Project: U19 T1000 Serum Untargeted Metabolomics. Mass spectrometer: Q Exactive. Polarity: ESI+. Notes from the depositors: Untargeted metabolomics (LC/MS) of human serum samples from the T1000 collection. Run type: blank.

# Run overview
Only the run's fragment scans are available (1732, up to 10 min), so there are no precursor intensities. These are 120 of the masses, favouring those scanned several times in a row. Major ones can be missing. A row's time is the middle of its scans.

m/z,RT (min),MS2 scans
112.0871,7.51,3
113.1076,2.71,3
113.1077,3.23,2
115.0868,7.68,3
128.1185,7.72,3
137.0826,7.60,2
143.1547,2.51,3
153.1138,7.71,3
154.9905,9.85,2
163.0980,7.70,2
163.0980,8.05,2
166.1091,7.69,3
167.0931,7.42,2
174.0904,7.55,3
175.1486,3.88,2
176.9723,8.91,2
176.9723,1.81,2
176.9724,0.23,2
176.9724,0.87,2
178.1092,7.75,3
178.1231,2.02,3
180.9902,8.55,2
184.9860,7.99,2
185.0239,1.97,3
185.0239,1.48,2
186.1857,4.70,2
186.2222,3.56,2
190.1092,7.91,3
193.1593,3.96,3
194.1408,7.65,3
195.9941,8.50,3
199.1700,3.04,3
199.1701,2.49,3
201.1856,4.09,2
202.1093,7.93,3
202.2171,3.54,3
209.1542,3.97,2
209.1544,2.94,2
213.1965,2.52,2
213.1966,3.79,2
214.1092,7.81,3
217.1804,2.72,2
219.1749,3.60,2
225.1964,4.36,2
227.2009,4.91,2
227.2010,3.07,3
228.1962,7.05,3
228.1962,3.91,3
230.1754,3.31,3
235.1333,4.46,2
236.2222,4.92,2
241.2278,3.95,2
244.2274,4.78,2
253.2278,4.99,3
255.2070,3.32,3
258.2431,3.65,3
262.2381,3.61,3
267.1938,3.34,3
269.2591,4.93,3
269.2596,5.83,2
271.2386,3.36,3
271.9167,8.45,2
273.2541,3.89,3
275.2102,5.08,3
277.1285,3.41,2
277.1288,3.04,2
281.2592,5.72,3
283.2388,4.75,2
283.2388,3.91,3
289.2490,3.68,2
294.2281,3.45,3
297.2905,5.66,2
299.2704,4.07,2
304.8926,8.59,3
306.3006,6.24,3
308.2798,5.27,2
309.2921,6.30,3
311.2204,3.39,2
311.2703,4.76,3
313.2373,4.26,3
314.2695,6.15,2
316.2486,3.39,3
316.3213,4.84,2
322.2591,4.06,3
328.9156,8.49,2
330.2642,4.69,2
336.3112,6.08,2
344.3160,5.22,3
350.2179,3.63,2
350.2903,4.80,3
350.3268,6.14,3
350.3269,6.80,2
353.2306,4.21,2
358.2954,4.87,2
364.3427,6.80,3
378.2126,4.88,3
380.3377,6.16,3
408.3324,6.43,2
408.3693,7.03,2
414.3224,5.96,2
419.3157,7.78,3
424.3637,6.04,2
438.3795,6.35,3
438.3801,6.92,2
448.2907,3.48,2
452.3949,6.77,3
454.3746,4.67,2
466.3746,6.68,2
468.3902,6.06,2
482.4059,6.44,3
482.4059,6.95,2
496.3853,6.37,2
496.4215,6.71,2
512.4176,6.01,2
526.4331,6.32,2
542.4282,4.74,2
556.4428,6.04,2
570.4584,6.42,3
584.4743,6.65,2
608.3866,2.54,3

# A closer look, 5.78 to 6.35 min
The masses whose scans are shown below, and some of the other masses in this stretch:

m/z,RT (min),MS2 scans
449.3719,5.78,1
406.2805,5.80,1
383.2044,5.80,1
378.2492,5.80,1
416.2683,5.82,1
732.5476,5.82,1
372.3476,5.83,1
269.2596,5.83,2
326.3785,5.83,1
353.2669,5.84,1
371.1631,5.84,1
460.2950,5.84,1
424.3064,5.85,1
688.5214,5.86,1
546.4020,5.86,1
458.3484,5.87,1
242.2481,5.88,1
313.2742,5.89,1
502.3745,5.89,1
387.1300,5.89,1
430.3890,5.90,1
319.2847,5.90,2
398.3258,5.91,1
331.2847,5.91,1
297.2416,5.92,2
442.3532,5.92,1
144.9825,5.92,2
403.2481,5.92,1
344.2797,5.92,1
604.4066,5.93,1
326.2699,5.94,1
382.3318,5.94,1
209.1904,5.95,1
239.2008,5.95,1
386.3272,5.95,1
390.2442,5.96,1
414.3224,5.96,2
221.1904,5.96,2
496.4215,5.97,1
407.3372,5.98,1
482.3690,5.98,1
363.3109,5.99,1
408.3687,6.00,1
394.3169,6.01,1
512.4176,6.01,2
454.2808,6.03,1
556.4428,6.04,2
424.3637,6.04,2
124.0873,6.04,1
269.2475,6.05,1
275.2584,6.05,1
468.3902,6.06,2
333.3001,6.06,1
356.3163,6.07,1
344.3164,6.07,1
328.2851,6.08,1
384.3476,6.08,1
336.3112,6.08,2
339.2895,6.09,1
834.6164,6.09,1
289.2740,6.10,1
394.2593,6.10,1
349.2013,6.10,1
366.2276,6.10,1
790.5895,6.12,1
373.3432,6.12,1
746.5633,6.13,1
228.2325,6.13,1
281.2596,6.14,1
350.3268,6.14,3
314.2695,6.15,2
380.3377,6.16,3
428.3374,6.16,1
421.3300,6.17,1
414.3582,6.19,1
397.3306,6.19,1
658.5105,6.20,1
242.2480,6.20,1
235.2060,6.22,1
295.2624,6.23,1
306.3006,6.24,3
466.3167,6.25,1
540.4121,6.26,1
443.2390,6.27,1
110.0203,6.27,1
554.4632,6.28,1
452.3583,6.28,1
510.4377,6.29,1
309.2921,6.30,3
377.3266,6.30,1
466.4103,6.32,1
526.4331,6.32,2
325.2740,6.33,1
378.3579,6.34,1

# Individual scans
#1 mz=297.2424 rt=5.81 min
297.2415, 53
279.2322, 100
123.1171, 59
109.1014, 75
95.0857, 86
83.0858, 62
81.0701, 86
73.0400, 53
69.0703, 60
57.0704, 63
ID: Fragment formulas: 279.2322 C18H31O2+, 109.1014 C8H13+, 95.0857 C7H11+, 83.0858 C6H11+, 81.0701 C6H9+, 57.0704 C4H9+. The ion is C18H33O3+.

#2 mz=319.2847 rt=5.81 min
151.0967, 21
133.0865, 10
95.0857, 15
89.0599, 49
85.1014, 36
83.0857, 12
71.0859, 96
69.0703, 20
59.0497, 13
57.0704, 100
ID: The ion is C18H39O4+.

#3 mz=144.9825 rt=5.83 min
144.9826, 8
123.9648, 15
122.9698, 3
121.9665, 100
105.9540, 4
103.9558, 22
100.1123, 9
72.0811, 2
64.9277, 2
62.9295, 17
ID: Likely inorganic or metal-containing ion.

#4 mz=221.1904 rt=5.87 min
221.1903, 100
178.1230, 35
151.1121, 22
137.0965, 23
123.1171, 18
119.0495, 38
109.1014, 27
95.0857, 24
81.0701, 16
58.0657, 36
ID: Fragments: 109.1014 C8H13+, 95.0857 C7H11+. The ion is C15H25O+. Possibly formed in the source.

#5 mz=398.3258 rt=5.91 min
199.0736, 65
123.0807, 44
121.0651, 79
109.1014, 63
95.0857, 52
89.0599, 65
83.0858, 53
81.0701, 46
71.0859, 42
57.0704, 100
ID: Small ions: 121.0651 C8H9O+, 109.1014 C8H13+, 89.0599 C4H9O2+, 83.0858 C6H11+, 57.0704 C4H9+. Often a marker: 89.0599 (polyethylene glycol unit); isomers are possible.

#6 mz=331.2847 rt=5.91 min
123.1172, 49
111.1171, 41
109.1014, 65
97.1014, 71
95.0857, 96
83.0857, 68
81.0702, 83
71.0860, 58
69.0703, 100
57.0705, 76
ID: Fragment formulas: 95.0857 C7H11+, 81.0702 C6H9+, 69.0703 C5H9+. C19H39O4+; most likely C19H38O4 as [M+H]+. No structure assigned. Class: Fatty Acyls.
Ranked candidates for C19H38O4 [M+H]+:
  0.18 methyl 9,18-dihydroxyoctadecanoate, COC(=O)CCCCCCCC(O)CCCCCCCCCO
  0.16 methyl 10,18-dihydroxyoctadecanoate, COC(=O)CCCCCCCCC(O)CCCCCCCCO
  0.04 methyl 9,10-dihydroxyoctadecanoate, CCCCCCCCC(O)C(O)CCCCCCCC(=O)OC
  0.62 none of these

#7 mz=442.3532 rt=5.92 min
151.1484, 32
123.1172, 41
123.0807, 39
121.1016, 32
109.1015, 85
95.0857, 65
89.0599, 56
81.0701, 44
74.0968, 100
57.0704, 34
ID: Assigned product ions: 109.1015 C8H13+, 74.0968 C4H12N+. Tentative composition C25H48NO5+.

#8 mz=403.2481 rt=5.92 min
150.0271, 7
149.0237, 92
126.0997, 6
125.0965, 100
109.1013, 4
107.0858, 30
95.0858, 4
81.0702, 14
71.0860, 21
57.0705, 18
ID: Assigned product ions: 149.0237 C8H5O3+, 125.0965 C8H13O+, 107.0858 C8H11+, 71.0860 C5H11+. C24H35O5+; most likely C24H34O5 as [M+H]+. No structure assigned. Class: Benzene and substituted derivatives.

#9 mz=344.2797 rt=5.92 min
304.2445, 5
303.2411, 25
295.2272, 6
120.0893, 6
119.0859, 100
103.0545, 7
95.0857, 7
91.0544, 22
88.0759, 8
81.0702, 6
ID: Fragments: 119.0859 C9H11+, 95.0857 C7H11+, 91.0544 C7H7+. The ion is C19H38NO4+.

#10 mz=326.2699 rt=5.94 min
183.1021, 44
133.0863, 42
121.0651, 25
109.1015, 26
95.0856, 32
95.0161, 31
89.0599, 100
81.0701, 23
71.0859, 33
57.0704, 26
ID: Assigned product ions: 183.1021 C10H15O3+, 71.0859 C5H11+. C19H36NO3+; most likely C19H32O3 as [M+NH4]+. No structure assigned.

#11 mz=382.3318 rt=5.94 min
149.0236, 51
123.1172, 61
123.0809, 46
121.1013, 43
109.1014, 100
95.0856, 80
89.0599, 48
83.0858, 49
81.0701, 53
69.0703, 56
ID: Assigned product ions: 109.1014 C8H13+, 95.0856 C7H11+, 81.0701 C6H9+, 69.0703 C5H9+. C23H44NO3+; most likely C23H40O3 as [M+NH4]+. No structure assigned.

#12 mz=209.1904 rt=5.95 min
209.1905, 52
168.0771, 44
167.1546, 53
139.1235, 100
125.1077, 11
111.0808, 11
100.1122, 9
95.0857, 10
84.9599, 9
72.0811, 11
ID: Tentative composition C14H25O+. This spectrum alone may not be enough to confirm it. Some main peaks are unassigned, so the spectrum may be mixed.

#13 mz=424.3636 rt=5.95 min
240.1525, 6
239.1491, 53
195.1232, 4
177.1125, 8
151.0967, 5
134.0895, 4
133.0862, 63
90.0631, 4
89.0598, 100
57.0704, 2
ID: Likely Laureth-5, CCCCCCCCCCCCOCCOCCOCCOCCOCCO or a close isomer (C22H46O6, [M+NH4]+). Class: Organooxygen compounds.
Ranked candidates for C22H46O6 [M+NH4]+:
  0.49 Laureth-5, CCCCCCCCCCCCOCCOCCOCCOCCOCCO
  0.17 CCCCCCCCCCC(C)OCCOCCOCCOCCOCCO
  0.09 CCCCCCCCCC(CC)OCCOCCOCCOCCOCCO
  0.04 CCCCCCCC(CCCC)OCCOCCOCCOCCOCCO
  0.21 none of these

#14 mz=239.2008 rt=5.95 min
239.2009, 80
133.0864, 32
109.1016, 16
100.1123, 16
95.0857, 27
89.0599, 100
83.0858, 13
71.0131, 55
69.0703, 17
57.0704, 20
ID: C15H27O2+; most likely C15H26O2 as [M+H]+. No structure assigned.
Ranked candidates for C15H26O2 [M+H]+:
  0.14 dodecyl prop-2-ynoate, C#CC(=O)OCCCCCCCCCCCC
  0.86 none of these

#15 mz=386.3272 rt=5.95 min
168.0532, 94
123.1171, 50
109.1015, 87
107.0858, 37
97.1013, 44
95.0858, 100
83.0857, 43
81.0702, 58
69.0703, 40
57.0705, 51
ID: Peaks explained: 109.1015 C8H13+, 97.1013 C7H13+, 95.0858 C7H11+, 83.0857 C6H11+, 81.0702 C6H9+, 57.0705 C4H9+. The ion is C22H44NO4+.

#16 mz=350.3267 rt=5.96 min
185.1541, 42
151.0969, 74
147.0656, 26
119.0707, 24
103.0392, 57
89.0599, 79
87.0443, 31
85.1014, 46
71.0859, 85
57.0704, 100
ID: C19H44NO4+; most likely C19H40O4 as [M+NH4]+. No structure assigned. A better scan would help confirm this.
Ranked candidates for C19H40O4 [M+NH4]+:
  0.41 2-[2-(2-tridecoxyethoxy)ethoxy]ethanol, CCCCCCCCCCCCCOCCOCCOCCO
  0.05 2-[2-[2-(11-methyldodecoxy)ethoxy]ethoxy]ethanol, CC(C)CCCCCCCCCCOCCOCCOCCO
  0.54 none of these

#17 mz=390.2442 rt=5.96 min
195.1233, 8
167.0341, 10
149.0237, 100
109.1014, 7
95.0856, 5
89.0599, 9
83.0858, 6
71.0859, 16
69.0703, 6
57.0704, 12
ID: Small ions: 109.1014 C8H13+, 89.0599 C4H9O2+, 83.0858 C6H11+, 71.0859 C5H11+, 57.0704 C4H9+.

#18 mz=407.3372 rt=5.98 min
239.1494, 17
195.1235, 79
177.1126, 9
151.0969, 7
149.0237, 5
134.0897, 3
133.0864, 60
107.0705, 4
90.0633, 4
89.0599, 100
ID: Appears at about the same time as scan 13, and the two masses fit one molecule, C22H46O6, as [M+NH4]+ there and [M+H]+ here. Fragments: 239.1494 C10H23O6+, 195.1235 C8H19O5+, 151.0969 C6H15O4+. C22H46O6, [M+H]+: Laureth-5 or an isomer (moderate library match). CCCCCCCCCCCCOCCOCCOCCOCCOCCO The spectrum does not place double bonds or branches. (Organooxygen compounds)

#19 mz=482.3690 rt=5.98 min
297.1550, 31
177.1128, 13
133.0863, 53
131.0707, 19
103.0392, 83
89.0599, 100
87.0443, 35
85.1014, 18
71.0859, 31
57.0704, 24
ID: Assigned ions: 103.0392 C4H7O3+, 89.0599 C4H9O2+. C24H52NO8+; most likely C24H48O8 as [M+NH4]+. No structure assigned.
Ranked candidates for C24H48O8 [M+NH4]+:
  0.24 3,6,9,12,15,18-Hexaoxatriacontanoic acid, CCCCCCCCCCCCOCCOCCOCCOCCOCCOCC(=O)O
  0.07 CCCCCCCCOCCOCCOCCOCCOCCOCC(=O)OC(C)(C)C
  0.69 none of these

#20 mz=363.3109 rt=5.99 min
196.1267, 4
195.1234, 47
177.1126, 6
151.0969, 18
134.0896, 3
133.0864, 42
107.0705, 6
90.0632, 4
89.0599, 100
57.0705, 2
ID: Fragments: 195.1234 C8H19O5+, 151.0969 C6H15O4+, 107.0705 C4H11O3+. [M+H]+ of C20H42O5; a weak lead is 3,6,9,12-Tetraoxatetracosan-1-ol, CCCCCCCCCCCCOCCOCCOCCOCCO or something close to it. Class: Organooxygen compounds.

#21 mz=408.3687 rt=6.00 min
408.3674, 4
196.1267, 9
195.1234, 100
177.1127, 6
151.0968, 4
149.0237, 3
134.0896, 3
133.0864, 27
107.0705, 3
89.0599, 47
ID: Fragment formulas: 195.1234 C8H19O5+, 151.0968 C6H15O4+. [M+NH4]+ of C22H46O5; a weak lead is 2-[2-[2-(2-tetradecoxyethoxy)ethoxy]ethoxy]ethanol, CCCCCCCCCCCCCCOCCOCCOCCOCCO or something close to it. Class: Organooxygen compounds.

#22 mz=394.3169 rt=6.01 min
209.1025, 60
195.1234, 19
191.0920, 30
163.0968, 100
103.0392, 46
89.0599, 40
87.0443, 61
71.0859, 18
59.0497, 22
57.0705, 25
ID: Fragment formulas: 209.1025 C8H17O6+, 163.0968 C7H15O4+, 87.0443 C4H7O2+. C20H44NO6+; most likely C20H40O6 as [M+NH4]+. No structure assigned.
Ranked candidates for C20H40O6 [M+NH4]+:
  0.10 CCCCCCCCCCCCOC(=O)COCCOCCOCCO (in silico)
  0.04 2-[2-[2-(2-dodecoxyethoxy)ethoxy]ethoxy]acetic acid, CCCCCCCCCCCCOCCOCCOCCOCC(=O)O
  0.86 none of these

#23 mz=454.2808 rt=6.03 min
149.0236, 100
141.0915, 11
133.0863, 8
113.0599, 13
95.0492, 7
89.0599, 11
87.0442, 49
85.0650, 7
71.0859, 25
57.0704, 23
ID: Tentative formulas, best first: C24H40NO7+, score 0.88. Assuming C24H40NO7+: assigned ions: 149.0236 C8H5O3+, 87.0442 C4H7O2+, 71.0859 C5H11+, 57.0704 C4H9+.

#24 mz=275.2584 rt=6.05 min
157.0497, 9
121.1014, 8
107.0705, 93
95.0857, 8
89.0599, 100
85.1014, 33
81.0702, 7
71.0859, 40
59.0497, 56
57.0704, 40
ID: Assigned product ions: 107.0705 C4H11O3+, 59.0497 C3H7O+, 57.0704 C4H9+. Likely 2-(2-dodecoxyethoxy)ethanol, CCCCCCCCCCCCOCCOCCO or a close isomer (C16H34O3, [M+H]+). Class: Organooxygen compounds.

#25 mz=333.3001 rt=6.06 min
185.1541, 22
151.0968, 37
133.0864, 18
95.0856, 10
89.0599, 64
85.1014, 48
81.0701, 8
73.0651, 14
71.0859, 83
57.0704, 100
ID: Elutes with scan 16, and together they fit one molecule, C19H40O4, as [M+NH4]+ there and [M+H]+ here. Assigned ions: 71.0859 C5H11+, 57.0704 C4H9+. [M+H]+ of C19H40O4; a weak lead is 2-[2-(2-tridecoxyethoxy)ethoxy]ethanol, CCCCCCCCCCCCCOCCOCCOCCO or something close to it. Class: Organooxygen compounds.

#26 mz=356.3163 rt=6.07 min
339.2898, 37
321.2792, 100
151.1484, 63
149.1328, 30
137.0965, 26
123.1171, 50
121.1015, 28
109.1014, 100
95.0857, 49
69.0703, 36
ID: Peaks explained: 321.2792 C21H37O2+, 151.1484 C11H19+, 109.1014 C8H13+, 95.0857 C7H11+. The ion is C21H42NO3+.

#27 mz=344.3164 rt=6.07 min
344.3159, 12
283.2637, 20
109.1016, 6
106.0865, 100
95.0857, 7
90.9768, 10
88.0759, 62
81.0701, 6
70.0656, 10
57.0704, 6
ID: Fragment formulas: 283.2637 C18H35O2+, 109.1016 C8H13+, 106.0865 C4H12NO2+, 95.0857 C7H11+, 88.0759 C4H10NO+, 81.0701 C6H9+. Level 3: related to the [M+H]+ ion of Palmitoylethanolamide, CCCCCCCCCCCCCCCC(=O)NCCO, with +C2H4O (+44.0262 Da). Formula C20H41NO3, [M+H]+. The scaffold is a hypothesis.

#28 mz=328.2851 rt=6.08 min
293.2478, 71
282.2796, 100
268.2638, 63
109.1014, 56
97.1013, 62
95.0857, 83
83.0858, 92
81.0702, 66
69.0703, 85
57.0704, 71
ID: Fragments: 282.2796 C18H36NO+, 95.0857 C7H11+, 83.0858 C6H11+, 69.0703 C5H9+. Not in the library, but it fragments like FA 18:1 amide offset by +46.0055 = +CH2O2. Formula C19H37NO3, [M+H]+. Treat the relationship as a lead only.

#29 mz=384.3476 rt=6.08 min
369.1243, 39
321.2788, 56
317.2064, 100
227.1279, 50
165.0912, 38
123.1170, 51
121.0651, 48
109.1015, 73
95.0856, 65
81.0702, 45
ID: Tentative composition C23H46NO3+. This spectrum alone may not be enough to confirm it.

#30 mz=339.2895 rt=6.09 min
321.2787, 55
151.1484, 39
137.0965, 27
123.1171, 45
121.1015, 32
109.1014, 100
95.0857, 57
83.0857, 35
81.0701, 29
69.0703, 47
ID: Assigned product ions: 321.2787 C21H37O2+, 109.1014 C8H13+, 95.0857 C7H11+. The ion is C21H39O3+.

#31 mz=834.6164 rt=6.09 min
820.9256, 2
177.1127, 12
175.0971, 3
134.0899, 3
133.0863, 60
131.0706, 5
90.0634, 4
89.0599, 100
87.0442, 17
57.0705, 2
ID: Assigned product ions: 177.1127 C8H17O4+, 133.0863 C6H13O3+, 89.0599 C4H9O2+, 87.0442 C4H7O2+. [M+NH4]+ of C41H84O15; a weak lead is CCCCCCCCCCCCCOCCOCCOCCOCCOCCOCCOCCOCCOCCOCCOCCOCCOCCOCCO or something close to it. Class: Organooxygen compounds.
Ranked candidates for C41H84O15 [M+NH4]+:
  0.37 CCCCCCCCCCCCCOCCOCCOCCOCCOCCOCCOCCOCCOCCOCCOCCOCCOCCOCCO
  0.05 CC(C)CCCCCCCCCCOCCOCCOCCOCCOCCOCCOCCOCCOCCOCCOCCOCCOCCOCCO
  0.58 none of these

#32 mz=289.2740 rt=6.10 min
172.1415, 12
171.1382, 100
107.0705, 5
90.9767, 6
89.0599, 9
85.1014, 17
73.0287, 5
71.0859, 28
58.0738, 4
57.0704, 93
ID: Assigned ions: 107.0705 C4H11O3+, 85.1014 C6H13+, 71.0859 C5H11+, 57.0704 C4H9+. C17H37O3+; most likely C17H36O3 as [M+H]+. No structure assigned.
Ranked candidates for C17H36O3 [M+H]+:
  0.24 2-(2-tridecoxyethoxy)ethanol, CCCCCCCCCCCCCOCCOCCO
  0.03 2-[2-(11-methyldodecoxy)ethoxy]ethanol, CC(C)CCCCCCCCCCOCCOCCO
  0.73 none of these

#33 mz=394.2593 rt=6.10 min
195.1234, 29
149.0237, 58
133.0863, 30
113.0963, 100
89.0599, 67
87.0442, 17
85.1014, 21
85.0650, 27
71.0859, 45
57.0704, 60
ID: Fragment formulas: 149.0237 C8H5O3+, 113.0963 C7H13O+, 71.0859 C5H11+, 57.0704 C4H9+. C22H36NO5+; most likely C22H32O5 as [M+NH4]+. No structure assigned.

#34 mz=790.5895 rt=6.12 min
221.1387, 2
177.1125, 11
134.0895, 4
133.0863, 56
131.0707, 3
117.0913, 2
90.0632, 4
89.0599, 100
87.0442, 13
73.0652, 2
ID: Peaks explained: 177.1125 C8H17O4+, 133.0863 C6H13O3+, 89.0599 C4H9O2+, 87.0442 C4H7O2+. Tentative composition C39H84NO14+.
Ranked candidates for C39H80O14 [M+NH4]+:
  0.47 CCCCCCCCCCCCCOCCOCCOCCOCCOCCOCCOCCOCCOCCOCCOCCOCCOCCO
  0.53 none of these

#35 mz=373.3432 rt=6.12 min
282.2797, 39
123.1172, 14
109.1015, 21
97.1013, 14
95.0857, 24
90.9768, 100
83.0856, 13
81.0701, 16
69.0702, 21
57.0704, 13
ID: Tentative composition C21H45N2O3+. Another ion of the same compound would help confirm this.

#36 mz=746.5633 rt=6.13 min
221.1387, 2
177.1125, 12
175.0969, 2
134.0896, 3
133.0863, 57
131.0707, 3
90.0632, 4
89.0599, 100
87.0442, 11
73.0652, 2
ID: Fragment formulas: 177.1125 C8H17O4+, 133.0863 C6H13O3+, 89.0599 C4H9O2+, 87.0442 C4H7O2+. C37H80NO13+; most likely C37H76O13 as [M+NH4]+. No structure assigned. Class: Organooxygen compounds.
Ranked candidates for C37H76O13 [M+NH4]+:
  0.46 CCCCCCCCCCCCCOCCOCCOCCOCCOCCOCCOCCOCCOCCOCCOCCOCCO
  0.04 CC(C)CCCCCCCCCCOCCOCCOCCOCCOCCOCCOCCOCCOCCOCCOCCOCCO
  0.50 none of these

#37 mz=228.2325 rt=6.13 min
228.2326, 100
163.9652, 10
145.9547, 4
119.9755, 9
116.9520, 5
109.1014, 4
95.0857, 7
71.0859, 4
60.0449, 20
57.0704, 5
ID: Tentative composition C14H30NO+. This spectrum alone may not be enough to confirm it.
Ranked candidates for C14H29NO [M+H]+:
  0.09 Tetradecanamide, CCCCCCCCCCCCCC(N)=O
  0.05 2-aminotetradec-3-en-1-ol, CCCCCCCCCCC=CC(N)CO
  0.86 none of these

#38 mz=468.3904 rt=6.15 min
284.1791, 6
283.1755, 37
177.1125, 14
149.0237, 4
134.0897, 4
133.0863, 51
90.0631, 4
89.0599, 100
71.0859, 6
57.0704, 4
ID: Assigned ions: 283.1755 C12H27O7+, 71.0859 C5H11+, 57.0704 C4H9+. C24H54NO7+; most likely C24H50O7 as [M+NH4]+. No structure assigned. Class: Organooxygen compounds.
Ranked candidates for C24H50O7 [M+NH4]+:
  0.38 Hexaethylene glycol monododecyl ether, CCCCCCCCCCCCOCCOCCOCCOCCOCCOCCO
  0.05 CCCCCCCCCCC(C)OCCOCCOCCOCCOCCOCCO (in silico)
  0.57 none of these

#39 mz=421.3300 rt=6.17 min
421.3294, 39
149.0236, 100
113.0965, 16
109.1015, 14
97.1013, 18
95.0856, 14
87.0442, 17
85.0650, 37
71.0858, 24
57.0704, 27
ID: Tentative formulas, best first: C24H46NaO4+, score 0.10. Small ions: 97.1013 C7H13+, 87.0442 C4H7O2+, 85.0650 C5H9O+, 71.0858 C5H11+, 57.0704 C4H9+.

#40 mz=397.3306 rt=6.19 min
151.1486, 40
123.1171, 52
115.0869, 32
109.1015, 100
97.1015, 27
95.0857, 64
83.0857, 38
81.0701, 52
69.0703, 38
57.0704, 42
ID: Assigned ions: 109.1015 C8H13+, 95.0857 C7H11+, 81.0701 C6H9+, 57.0704 C4H9+. C24H45O4+; most likely C24H44O4 as [M+H]+. No structure assigned.

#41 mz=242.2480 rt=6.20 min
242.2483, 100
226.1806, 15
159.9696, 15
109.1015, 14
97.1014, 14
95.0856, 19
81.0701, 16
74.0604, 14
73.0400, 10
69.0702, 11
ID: Assigned ions: 109.1015 C8H13+, 95.0856 C7H11+, 81.0701 C6H9+, 74.0604 C3H8NO+. Tentative composition C15H32NO+.

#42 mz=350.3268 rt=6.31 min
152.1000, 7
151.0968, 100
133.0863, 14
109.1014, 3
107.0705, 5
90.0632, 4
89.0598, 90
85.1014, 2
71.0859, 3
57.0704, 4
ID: This mass peaks at the same time as that of scan 25, and the two masses fit one molecule, C19H40O4, as [M+H]+ there and [M+NH4]+ here. Assigned ions: 151.0968 C6H15O4+, 107.0705 C4H11O3+. [M+NH4]+ of C19H40O4; a weak lead is 2-[2-(2-tridecoxyethoxy)ethoxy]ethanol, CCCCCCCCCCCCCOCCOCCOCCO or something close to it. Class: Organooxygen compounds.

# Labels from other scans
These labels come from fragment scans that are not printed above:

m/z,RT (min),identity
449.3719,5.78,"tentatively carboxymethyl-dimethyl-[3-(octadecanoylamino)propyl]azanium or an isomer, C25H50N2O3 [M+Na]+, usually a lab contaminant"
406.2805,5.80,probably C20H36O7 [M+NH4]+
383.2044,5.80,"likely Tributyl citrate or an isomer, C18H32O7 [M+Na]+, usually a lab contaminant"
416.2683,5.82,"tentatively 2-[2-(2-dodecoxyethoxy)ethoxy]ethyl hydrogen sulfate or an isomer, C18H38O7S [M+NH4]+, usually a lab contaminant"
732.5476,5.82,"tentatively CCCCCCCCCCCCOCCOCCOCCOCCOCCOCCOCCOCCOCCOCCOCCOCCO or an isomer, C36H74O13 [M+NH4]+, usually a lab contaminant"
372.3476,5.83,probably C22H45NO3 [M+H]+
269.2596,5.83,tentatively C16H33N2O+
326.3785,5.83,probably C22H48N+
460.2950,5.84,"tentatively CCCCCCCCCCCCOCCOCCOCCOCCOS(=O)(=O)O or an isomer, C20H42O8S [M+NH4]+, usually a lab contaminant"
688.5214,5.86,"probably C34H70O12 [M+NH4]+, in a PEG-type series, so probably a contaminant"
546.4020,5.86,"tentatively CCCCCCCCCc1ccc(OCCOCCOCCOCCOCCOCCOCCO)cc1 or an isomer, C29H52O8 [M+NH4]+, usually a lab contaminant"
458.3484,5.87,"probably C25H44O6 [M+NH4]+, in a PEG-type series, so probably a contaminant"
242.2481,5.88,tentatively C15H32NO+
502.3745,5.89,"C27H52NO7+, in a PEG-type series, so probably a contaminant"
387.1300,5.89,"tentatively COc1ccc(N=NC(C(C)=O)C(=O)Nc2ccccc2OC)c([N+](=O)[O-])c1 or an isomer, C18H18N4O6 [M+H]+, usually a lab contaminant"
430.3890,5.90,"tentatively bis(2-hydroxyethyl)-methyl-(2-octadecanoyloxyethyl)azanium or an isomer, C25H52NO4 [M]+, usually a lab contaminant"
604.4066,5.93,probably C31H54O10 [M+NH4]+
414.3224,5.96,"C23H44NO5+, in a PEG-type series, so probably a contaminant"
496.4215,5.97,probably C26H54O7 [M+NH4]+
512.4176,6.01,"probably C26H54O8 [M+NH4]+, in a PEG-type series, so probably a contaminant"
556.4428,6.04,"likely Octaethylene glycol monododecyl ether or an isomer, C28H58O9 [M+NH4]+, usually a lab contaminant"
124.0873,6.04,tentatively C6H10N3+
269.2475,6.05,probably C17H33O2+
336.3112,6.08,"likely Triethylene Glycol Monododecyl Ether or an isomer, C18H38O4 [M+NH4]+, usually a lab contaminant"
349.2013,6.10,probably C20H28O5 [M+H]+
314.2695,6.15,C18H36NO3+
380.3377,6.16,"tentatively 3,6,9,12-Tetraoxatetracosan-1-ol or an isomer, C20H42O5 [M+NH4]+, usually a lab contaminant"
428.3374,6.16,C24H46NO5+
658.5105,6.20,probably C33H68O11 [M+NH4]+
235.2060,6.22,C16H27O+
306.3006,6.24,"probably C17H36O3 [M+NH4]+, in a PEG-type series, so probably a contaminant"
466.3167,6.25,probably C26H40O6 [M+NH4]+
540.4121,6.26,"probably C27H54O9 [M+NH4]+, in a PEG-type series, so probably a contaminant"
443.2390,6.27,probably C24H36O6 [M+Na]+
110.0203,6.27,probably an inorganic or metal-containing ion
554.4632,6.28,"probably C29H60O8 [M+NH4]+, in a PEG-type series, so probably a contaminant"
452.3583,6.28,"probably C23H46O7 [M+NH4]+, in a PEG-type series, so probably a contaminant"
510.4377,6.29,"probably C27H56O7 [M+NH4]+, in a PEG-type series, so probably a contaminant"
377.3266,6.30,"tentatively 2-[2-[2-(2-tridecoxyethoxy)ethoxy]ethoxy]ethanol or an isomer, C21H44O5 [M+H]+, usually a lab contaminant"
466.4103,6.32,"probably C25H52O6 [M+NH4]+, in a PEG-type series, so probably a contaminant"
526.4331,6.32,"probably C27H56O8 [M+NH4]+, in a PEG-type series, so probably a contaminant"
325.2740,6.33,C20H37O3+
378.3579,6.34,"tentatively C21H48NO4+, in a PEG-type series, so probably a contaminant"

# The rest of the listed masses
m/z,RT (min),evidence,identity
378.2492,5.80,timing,"probably [M+NH4]+ of the molecule that gives 383.2044 (likely Tributyl citrate or an isomer), usually a lab contaminant"
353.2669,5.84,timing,probably [M+Na]+ of the molecule that gives 331.2847 (C19H38O4)
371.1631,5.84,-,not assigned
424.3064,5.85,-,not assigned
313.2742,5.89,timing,probably [M+H-H2O]+ of the molecule that gives 331.2847 (C19H38O4)
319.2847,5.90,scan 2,C18H39O4+
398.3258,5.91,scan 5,not assigned
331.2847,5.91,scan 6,probably C19H38O4 [M+H]+
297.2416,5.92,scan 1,C18H33O3+
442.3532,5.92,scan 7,tentatively C25H48NO5+
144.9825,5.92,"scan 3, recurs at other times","probably an inorganic or metal-containing ion (perhaps background, or a peak's tail)"
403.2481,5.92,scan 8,probably C24H34O5 [M+H]+
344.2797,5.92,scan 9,C19H38NO4+
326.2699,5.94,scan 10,"probably C19H32O3 [M+NH4]+, in a PEG-type series, so probably a contaminant"
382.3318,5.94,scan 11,probably C23H40O3 [M+NH4]+
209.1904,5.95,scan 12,tentatively C14H25O+ (the spectrum may be mixed)
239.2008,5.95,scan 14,probably C15H26O2 [M+H]+
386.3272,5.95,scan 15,C22H44NO4+
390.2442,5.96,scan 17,not assigned
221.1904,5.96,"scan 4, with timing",probably [M+H-H2O]+ of the molecule that gives 239.2008 (C15H26O2)
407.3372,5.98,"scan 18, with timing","probably [M+H]+ of the molecule that gives 424.3637 (likely Laureth-5 or an isomer), usually a lab contaminant"
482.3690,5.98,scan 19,probably C24H48O8 [M+NH4]+
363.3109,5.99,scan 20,"tentatively 3,6,9,12-Tetraoxatetracosan-1-ol or an isomer, C20H42O5 [M+H]+, usually a lab contaminant"
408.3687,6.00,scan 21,"tentatively 2-[2-[2-(2-tetradecoxyethoxy)ethoxy]ethoxy]ethanol or an isomer, C22H46O5 [M+NH4]+, usually a lab contaminant"
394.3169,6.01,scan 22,probably C20H40O6 [M+NH4]+
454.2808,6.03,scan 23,not assigned
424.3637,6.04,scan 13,"likely Laureth-5 or an isomer, C22H46O6 [M+NH4]+, usually a lab contaminant"
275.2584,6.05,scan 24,"likely 2-(2-dodecoxyethoxy)ethanol or an isomer, C16H34O3 [M+H]+, usually a lab contaminant"
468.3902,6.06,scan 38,"probably C24H50O7 [M+NH4]+, in a PEG-type series, so probably a contaminant"
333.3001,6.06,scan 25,"tentatively 2-[2-(2-tridecoxyethoxy)ethoxy]ethanol or an isomer, C19H40O4 [M+H]+, usually a lab contaminant"
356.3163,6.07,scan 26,C21H42NO3+
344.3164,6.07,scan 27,probably C20H41NO3 [M+H]+
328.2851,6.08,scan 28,probably C19H37NO3 [M+H]+
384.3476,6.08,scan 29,tentatively C23H46NO3+
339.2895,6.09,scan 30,C21H39O3+
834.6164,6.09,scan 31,"tentatively CCCCCCCCCCCCCOCCOCCOCCOCCOCCOCCOCCOCCOCCOCCOCCOCCOCCOCCO or an isomer, C41H84O15 [M+NH4]+, usually a lab contaminant"
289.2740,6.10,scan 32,probably C17H36O3 [M+H]+
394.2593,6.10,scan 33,probably C22H32O5 [M+NH4]+
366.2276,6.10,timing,probably [M+NH4]+ of the molecule that gives 349.2013 (C20H28O5)
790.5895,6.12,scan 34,tentatively C39H84NO14+
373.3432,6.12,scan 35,tentatively C21H45N2O3+
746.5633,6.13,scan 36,probably C37H76O13 [M+NH4]+
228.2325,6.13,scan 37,tentatively C14H30NO+
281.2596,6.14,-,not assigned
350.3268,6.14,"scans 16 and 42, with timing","probably [M+NH4]+ of the molecule that gives 333.3001 (tentatively 2-[2-(2-tridecoxyethoxy)ethoxy]ethanol or an isomer), usually a lab contaminant"
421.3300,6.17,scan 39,not assigned
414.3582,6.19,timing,probably [M+NH4]+ of the molecule that gives 397.3306 (C24H44O4)
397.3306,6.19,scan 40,probably C24H44O4 [M+H]+
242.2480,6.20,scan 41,tentatively C15H32NO+
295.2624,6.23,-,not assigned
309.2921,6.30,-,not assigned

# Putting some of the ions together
- At 5.80 min, 2 masses probably come from one molecule, likely Tributyl citrate or an isomer (C18H32O7), usually a lab contaminant: 383.2044 [M+Na]+ and 378.2492 [M+NH4]+.
- At 5.91 min, 3 masses probably come from one molecule, C19H38O4: 331.2847 [M+H]+, 353.2669 [M+Na]+ and 313.2742 [M+H-H2O]+.
- At 5.95 min, 2 masses probably come from one molecule, C15H26O2: 239.2008 [M+H]+ and 221.1904 [M+H-H2O]+.
- At 6.04 min, 2 masses probably come from one molecule, likely Laureth-5 or an isomer (C22H46O6), usually a lab contaminant: 424.3637 [M+NH4]+ and 407.3372 [M+H]+.
- At 6.06 min, 2 masses probably come from one molecule, tentatively 2-[2-(2-tridecoxyethoxy)ethoxy]ethanol or an isomer (C19H40O4), usually a lab contaminant: 333.3001 [M+H]+ and 350.3268 [M+NH4]+.
- At 6.10 min, 2 masses probably come from one molecule, C20H28O5: 349.2013 [M+H]+ and 366.2276 [M+NH4]+.
- At 6.19 min, 2 masses probably come from one molecule, C24H44O4: 397.3306 [M+H]+ and 414.3582 [M+NH4]+.